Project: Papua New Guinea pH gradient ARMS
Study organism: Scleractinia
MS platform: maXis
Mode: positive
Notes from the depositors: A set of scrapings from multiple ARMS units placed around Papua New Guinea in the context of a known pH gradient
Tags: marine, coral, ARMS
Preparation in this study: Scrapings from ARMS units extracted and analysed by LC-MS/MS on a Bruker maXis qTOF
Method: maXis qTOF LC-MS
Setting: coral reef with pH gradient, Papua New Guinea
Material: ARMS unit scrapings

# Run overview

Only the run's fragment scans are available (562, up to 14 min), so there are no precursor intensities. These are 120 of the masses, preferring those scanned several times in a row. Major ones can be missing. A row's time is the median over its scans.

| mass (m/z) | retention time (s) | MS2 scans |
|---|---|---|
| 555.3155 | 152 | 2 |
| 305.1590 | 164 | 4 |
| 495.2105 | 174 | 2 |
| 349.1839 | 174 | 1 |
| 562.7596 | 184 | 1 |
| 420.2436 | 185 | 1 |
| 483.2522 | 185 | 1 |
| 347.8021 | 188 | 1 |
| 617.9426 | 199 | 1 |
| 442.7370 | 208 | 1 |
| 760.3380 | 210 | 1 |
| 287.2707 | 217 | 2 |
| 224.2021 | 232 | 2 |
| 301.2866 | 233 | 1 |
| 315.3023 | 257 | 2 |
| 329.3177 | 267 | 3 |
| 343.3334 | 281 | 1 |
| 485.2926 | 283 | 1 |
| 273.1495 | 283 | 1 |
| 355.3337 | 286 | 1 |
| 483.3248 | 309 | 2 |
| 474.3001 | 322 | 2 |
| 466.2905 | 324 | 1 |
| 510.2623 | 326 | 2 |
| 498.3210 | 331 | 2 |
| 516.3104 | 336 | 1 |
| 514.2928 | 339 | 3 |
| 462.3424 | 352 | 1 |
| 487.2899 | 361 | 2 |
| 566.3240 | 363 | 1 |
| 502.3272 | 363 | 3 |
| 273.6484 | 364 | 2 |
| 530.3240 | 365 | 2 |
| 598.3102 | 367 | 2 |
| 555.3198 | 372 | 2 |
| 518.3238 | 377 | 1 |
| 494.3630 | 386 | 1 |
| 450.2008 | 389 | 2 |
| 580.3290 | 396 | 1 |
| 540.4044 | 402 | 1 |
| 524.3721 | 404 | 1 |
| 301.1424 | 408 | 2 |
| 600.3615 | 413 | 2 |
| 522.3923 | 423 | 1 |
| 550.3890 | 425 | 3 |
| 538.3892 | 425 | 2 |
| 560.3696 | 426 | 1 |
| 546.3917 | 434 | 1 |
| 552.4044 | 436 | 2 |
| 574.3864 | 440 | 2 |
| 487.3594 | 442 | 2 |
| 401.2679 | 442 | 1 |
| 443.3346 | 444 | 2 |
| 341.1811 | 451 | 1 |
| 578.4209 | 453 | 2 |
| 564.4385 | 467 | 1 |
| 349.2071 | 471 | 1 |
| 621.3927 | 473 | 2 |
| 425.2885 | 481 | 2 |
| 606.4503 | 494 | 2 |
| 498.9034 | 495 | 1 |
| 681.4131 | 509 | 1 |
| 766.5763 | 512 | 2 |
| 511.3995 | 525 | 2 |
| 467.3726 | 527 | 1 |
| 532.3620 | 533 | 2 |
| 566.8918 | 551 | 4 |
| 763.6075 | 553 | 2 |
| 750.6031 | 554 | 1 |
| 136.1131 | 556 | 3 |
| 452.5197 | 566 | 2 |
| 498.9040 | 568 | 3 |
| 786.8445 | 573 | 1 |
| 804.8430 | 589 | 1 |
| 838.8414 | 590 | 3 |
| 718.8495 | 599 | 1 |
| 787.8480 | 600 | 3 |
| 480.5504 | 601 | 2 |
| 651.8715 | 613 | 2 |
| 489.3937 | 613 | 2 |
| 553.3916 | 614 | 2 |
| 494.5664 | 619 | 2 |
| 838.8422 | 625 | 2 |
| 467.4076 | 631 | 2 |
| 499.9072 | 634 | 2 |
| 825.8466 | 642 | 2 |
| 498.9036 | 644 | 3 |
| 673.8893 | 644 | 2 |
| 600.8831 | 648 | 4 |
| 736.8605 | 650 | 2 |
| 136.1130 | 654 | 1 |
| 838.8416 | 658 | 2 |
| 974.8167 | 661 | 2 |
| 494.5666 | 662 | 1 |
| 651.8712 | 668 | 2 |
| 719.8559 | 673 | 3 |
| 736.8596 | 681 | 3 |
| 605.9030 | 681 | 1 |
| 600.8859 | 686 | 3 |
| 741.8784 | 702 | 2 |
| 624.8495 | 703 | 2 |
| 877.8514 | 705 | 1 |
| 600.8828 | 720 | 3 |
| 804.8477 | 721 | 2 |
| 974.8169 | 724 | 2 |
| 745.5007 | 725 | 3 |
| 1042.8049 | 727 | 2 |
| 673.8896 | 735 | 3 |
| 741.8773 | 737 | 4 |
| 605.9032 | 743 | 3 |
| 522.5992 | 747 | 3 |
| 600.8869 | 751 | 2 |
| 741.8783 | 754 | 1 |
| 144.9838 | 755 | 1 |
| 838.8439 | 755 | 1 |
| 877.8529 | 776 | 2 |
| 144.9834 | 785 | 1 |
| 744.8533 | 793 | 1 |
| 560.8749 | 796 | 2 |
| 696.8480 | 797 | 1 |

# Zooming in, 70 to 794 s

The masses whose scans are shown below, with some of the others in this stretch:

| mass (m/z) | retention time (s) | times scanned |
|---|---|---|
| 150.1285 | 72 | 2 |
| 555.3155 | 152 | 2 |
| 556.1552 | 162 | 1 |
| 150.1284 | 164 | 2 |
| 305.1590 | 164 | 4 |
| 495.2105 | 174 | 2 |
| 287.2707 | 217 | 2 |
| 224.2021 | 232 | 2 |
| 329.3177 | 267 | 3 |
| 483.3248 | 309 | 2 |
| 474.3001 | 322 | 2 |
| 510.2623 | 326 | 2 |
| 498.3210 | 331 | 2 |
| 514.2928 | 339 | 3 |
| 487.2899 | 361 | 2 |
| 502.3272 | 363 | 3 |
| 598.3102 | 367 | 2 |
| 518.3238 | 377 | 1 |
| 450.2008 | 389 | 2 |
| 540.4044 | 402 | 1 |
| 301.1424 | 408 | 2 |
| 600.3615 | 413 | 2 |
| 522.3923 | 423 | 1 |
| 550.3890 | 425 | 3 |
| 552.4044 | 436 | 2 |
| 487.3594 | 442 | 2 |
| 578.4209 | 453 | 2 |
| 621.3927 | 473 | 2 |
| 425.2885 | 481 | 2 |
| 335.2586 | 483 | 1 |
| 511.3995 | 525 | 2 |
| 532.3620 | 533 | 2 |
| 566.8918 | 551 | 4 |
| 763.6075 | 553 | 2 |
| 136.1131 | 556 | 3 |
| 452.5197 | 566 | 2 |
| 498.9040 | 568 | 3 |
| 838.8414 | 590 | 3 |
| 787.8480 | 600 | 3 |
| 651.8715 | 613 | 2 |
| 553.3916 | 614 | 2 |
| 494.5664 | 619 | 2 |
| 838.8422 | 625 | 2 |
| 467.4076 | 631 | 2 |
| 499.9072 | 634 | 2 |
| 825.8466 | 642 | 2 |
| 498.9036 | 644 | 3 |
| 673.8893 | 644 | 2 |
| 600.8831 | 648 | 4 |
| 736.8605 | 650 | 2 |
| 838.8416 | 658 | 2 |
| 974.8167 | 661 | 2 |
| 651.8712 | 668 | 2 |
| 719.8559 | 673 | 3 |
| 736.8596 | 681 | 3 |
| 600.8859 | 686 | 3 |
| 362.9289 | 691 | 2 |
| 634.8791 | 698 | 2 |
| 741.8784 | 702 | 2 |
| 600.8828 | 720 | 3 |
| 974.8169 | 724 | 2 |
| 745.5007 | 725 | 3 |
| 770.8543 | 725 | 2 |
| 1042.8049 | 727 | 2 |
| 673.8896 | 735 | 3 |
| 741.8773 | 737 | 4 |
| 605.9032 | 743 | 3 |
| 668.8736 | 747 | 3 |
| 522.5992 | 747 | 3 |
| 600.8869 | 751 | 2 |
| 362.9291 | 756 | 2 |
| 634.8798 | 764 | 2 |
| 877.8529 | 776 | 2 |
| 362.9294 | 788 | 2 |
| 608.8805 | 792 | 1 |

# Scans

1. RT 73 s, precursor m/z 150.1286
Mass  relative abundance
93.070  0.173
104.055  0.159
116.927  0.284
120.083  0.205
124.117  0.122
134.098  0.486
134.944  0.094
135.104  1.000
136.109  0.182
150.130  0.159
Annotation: Ion formula probably C10H16N+.
Annotated peaks:
93.070 C7H9+ (C3H7N lost)
134.098 C9H12N+ (CH4 lost)

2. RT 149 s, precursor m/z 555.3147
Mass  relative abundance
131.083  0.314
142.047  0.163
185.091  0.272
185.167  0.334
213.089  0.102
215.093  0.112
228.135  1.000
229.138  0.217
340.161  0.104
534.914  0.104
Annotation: Ion formula probably C30H43N4O6+. The call may need more than this one scan.
Annotated peaks:
131.083 C5H11N2O2+
185.091 C8H13N2O3+

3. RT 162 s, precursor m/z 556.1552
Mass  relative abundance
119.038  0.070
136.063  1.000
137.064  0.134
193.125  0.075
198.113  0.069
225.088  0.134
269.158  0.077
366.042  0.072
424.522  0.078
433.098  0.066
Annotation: Ion formula probably C20H27N7O10P+.
Chance of each structure for C20H26N7O10P [M+H]+:
Cc1cn(C2CC(OP(=O)(O)OCC3OC(n4cnc5c(N)ncnc54)CC3O)C(CO)O2)c(=O)[nH]c1=O: 0.38
Cc1cn(C2CC(O)C(COP(=O)(O)OC3CC(n4cnc5c(N)ncnc54)OC3CO)O2)c(=O)[nH]c1=O: 0.10
something else: 0.52

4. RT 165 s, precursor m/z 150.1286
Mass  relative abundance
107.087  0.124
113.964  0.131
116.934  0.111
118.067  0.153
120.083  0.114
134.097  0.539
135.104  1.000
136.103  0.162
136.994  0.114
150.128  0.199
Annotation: Ion formula probably C10H16N+. A better scan would help confirm this.
Annotated peaks:
134.097 C9H12N+ (CH4 lost)
150.128 precursor

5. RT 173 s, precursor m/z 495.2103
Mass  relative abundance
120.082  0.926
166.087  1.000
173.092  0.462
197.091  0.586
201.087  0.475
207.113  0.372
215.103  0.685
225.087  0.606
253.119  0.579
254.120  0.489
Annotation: Ion C22H31N4O9+, likely [M+H]+ of C22H30N4O9; structure open.
Annotated peaks:
120.082 C8H10N+
166.087 C9H12NO2+
173.092 C7H13N2O3+
197.091 C9H13N2O3+
201.087 C8H13N2O4+
207.113 C11H15N2O2+
215.103 C9H15N2O4+
225.087 C10H13N2O4+
Chance of each structure for C22H30N4O9 [M+H]+:
NC(CCC(=O)O)C(=O)N1CC(O)CC1C(=O)NC(CO)C(=O)NC(Cc1ccccc1)C(=O)O (in silico): 0.12
something else: 0.88

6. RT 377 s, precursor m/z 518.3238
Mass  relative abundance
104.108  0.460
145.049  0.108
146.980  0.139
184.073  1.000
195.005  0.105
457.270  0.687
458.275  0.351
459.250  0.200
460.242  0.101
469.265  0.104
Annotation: Ion formula C24H50NNaO7P+; adduct and structure open. This ion alone may not settle the call.
Annotated peaks:
104.108 C5H14NO+
145.049 C6H9O4+
457.270 C22H43NaO6P+ (C2H7NO lost)
459.250 C21H41NaO7P+ (C3H9N lost)
460.242 C20H40NNaO7P+ (C4H10 lost)

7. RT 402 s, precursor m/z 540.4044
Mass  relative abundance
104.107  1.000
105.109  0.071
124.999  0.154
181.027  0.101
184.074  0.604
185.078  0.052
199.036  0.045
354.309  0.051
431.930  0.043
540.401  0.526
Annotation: Ion C27H59NO7P+, likely [M+H]+ of C27H58NO7P; structure open. Class: Glycerophospholipids.
Annotated peaks:
104.107 C5H14NO+
124.999 C2H6O4P+
540.401 precursor
Chance of each structure for C27H58NO7P [M+H]+:
CCCCCCCCCCCCCCCCC(COCC(O)COP(=O)([O-])OCC[N+](C)(C)C)OC (in silico): 0.12
CCCCCCCCCCCCCCCCCC(O)COCC(O)COP(=O)([O-])OCC[N+](C)(C)C (in silico): 0.04
something else: 0.84

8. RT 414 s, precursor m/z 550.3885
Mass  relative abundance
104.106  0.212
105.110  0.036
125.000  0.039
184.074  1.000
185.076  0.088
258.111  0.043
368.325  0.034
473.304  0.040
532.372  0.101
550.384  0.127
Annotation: [M+H]+ of LPC 20:1, C28H56NO7P.
Annotated peaks:
104.106 C5H14NO+
532.372 C28H55NO6P+ (H2O lost)
550.384 precursor

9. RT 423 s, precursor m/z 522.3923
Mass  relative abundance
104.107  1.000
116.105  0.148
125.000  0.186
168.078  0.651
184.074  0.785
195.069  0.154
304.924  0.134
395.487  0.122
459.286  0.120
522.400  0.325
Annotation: Ion formula C27H57NO6P+; adduct and structure open.
Annotated peaks:
104.107 C5H14NO+
116.105 C6H14NO+
125.000 C2H6O4P+
168.078 C5H15NO3P+

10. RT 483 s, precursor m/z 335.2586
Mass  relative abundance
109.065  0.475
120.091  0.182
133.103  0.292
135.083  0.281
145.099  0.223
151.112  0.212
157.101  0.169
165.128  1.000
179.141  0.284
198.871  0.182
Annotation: Ion formula C21H35O3+; adduct and structure open.
Annotated peaks:
109.065 C7H9O+
151.112 C10H15O+
157.101 C12H13+
165.128 C11H17O+
179.141 C12H19O+

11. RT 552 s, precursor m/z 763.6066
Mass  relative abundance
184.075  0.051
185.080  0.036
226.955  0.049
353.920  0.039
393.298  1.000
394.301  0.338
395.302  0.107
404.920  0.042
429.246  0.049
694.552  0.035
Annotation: Ion formula C44H84NaO8+; adduct and structure open. Class: Fatty Acyls.

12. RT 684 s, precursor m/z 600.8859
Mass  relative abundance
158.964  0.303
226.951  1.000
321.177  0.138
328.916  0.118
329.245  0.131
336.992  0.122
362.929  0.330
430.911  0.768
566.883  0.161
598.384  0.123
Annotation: Likely inorganic or metal-containing ion.

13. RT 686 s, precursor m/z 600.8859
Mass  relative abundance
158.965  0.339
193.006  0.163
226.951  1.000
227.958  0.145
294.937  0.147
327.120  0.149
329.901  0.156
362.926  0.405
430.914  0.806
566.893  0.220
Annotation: Likely inorganic or metal-containing ion. A better scan would help confirm this.

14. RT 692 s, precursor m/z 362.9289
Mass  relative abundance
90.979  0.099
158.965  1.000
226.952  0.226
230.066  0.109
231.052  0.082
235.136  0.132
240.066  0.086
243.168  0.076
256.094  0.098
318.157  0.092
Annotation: Likely salt cluster ion. A better scan would help confirm this.

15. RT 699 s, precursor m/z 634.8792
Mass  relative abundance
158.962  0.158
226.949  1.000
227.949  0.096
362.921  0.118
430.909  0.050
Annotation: Likely salt cluster ion.

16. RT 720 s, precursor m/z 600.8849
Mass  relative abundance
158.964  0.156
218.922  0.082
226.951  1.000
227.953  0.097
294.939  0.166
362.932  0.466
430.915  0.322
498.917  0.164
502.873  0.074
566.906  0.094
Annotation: Likely inorganic or metal-containing ion. A better scan would help confirm this.

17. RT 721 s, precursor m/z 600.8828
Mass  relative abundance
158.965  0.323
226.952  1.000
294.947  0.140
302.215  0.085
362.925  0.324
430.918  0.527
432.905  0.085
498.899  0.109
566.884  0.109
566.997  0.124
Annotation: Likely inorganic or metal-containing ion. A better scan would help confirm this.

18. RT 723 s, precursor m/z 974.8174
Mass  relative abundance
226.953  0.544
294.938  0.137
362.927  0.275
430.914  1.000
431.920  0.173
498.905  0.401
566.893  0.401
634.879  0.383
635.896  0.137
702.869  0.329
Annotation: Ion formula probably C63H108NO6+. A better scan would help confirm this. Some main peaks are unassigned, so the spectrum may be mixed.

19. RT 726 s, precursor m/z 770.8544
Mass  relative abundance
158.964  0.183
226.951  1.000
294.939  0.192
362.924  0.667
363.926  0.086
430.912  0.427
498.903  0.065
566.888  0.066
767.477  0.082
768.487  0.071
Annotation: Likely salt cluster ion.

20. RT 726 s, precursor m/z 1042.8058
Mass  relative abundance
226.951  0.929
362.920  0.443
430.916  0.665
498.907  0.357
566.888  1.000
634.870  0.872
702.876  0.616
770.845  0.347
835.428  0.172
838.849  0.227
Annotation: Ion formula probably C64H109NNaO8+. This ion alone may not settle the call. Some main peaks are unassigned, so the spectrum may be mixed.

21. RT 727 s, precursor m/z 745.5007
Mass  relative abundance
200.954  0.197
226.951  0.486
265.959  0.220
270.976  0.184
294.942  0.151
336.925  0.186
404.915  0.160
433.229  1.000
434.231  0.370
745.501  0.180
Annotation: Ion formula probably C38H75NaO10P+.

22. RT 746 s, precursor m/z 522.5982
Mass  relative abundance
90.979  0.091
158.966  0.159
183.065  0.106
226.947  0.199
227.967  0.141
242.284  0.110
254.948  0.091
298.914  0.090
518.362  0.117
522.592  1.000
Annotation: Ion formula probably C36H76N+.

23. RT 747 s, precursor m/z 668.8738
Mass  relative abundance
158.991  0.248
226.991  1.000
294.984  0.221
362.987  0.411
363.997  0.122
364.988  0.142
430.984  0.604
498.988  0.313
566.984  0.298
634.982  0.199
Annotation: Likely inorganic or metal-containing ion. A better scan would help confirm this.

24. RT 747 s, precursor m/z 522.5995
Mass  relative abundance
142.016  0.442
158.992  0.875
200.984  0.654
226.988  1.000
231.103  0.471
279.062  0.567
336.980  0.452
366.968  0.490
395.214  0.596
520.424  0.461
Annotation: Ion formula probably C36H76N+. A better scan would help confirm this.

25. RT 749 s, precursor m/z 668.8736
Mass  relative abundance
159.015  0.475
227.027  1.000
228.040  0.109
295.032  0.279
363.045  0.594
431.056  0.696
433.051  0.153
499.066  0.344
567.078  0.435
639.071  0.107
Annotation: Likely inorganic or metal-containing ion. A better scan would help confirm this.

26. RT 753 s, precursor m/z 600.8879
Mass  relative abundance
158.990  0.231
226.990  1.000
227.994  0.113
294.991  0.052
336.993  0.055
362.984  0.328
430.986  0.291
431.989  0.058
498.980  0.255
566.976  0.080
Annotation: Likely inorganic or metal-containing ion.

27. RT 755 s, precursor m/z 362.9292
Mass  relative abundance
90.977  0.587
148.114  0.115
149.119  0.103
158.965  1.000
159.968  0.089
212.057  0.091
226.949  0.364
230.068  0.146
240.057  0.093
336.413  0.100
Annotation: Likely salt cluster ion.

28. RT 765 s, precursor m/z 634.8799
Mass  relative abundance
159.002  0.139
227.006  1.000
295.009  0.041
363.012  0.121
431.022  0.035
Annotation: Likely salt cluster ion. A better scan would help confirm this.

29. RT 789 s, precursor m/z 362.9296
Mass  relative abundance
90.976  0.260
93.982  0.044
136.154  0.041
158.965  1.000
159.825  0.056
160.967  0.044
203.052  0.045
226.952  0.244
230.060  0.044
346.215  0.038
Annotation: Likely salt cluster ion.

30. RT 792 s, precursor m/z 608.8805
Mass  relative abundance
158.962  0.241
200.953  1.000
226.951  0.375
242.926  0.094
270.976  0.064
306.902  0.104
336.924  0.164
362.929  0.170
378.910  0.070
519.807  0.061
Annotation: Likely inorganic or metal-containing ion. A better scan would help confirm this.

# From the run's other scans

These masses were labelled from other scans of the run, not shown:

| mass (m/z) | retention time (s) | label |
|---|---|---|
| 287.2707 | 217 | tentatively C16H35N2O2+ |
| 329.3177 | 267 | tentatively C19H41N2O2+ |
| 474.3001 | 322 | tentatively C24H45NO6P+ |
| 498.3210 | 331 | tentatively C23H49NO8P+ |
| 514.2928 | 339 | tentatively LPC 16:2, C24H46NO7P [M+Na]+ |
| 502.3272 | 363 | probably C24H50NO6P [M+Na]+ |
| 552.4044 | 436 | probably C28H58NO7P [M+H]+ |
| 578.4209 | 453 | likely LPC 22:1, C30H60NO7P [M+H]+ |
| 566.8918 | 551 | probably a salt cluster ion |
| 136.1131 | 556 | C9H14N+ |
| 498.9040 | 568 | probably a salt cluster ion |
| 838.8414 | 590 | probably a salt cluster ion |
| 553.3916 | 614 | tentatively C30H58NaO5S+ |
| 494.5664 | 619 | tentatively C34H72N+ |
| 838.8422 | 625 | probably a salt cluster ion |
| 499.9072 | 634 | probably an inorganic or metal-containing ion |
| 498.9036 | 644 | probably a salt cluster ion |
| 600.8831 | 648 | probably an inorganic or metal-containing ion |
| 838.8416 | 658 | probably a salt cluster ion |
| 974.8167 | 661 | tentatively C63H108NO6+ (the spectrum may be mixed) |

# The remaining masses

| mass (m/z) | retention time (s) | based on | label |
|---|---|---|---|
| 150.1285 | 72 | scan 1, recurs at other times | tentatively C10H16N+ (perhaps background, or a peak's tail) |
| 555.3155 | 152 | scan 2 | tentatively C30H43N4O6+ |
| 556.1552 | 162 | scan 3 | tentatively C20H27N7O10P+ |
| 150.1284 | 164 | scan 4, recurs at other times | tentatively C10H16N+ (perhaps background, or a peak's tail) |
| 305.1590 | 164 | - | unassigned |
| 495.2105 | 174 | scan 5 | probably C22H30N4O9 [M+H]+ |
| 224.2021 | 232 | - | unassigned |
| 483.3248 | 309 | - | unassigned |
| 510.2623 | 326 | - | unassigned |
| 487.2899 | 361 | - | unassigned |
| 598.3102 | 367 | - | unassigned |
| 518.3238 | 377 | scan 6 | probably C24H50NNaO7P+ |
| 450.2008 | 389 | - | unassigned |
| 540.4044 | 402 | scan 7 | probably C27H58NO7P [M+H]+ |
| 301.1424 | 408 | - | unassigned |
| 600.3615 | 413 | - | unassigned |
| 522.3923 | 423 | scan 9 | C27H57NO6P+ |
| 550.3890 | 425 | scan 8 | LPC 20:1, C28H56NO7P [M+H]+ |
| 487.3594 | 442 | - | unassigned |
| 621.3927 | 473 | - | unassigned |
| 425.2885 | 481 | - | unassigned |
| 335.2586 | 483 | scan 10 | C21H35O3+ |
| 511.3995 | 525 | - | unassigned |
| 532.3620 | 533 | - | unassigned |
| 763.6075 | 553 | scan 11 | C44H84NaO8+ |
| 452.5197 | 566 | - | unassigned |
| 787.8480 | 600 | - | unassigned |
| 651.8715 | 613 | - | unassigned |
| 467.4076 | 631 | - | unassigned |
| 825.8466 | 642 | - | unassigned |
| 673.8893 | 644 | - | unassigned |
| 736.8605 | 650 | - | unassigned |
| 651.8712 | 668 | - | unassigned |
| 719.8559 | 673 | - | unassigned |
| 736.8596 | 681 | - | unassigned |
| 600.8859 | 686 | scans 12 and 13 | probably an inorganic or metal-containing ion |
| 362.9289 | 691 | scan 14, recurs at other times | probably a salt cluster ion (perhaps background, or a peak's tail) |
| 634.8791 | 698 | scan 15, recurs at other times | probably a salt cluster ion (perhaps background, or a peak's tail) |
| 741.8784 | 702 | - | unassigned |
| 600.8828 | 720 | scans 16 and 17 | probably an inorganic or metal-containing ion |
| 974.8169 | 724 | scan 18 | tentatively C63H108NO6+ (the spectrum may be mixed) |
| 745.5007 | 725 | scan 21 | tentatively C38H75NaO10P+ |
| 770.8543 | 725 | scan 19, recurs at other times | probably a salt cluster ion (perhaps background, or a peak's tail) |
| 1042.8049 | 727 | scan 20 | tentatively C64H109NNaO8+ (the spectrum may be mixed) |
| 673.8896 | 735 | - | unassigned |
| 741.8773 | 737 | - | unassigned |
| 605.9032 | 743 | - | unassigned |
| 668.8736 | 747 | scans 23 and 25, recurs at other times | probably an inorganic or metal-containing ion (perhaps background, or a peak's tail) |
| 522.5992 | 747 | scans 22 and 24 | tentatively C36H76N+ |
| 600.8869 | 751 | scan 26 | probably an inorganic or metal-containing ion |
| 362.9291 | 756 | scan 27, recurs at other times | probably a salt cluster ion (perhaps background, or a peak's tail) |
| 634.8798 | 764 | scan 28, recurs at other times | probably a salt cluster ion (perhaps background, or a peak's tail) |
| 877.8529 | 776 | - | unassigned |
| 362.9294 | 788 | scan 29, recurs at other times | probably a salt cluster ion (perhaps background, or a peak's tail) |
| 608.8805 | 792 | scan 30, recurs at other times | probably an inorganic or metal-containing ion (perhaps background, or a peak's tail) |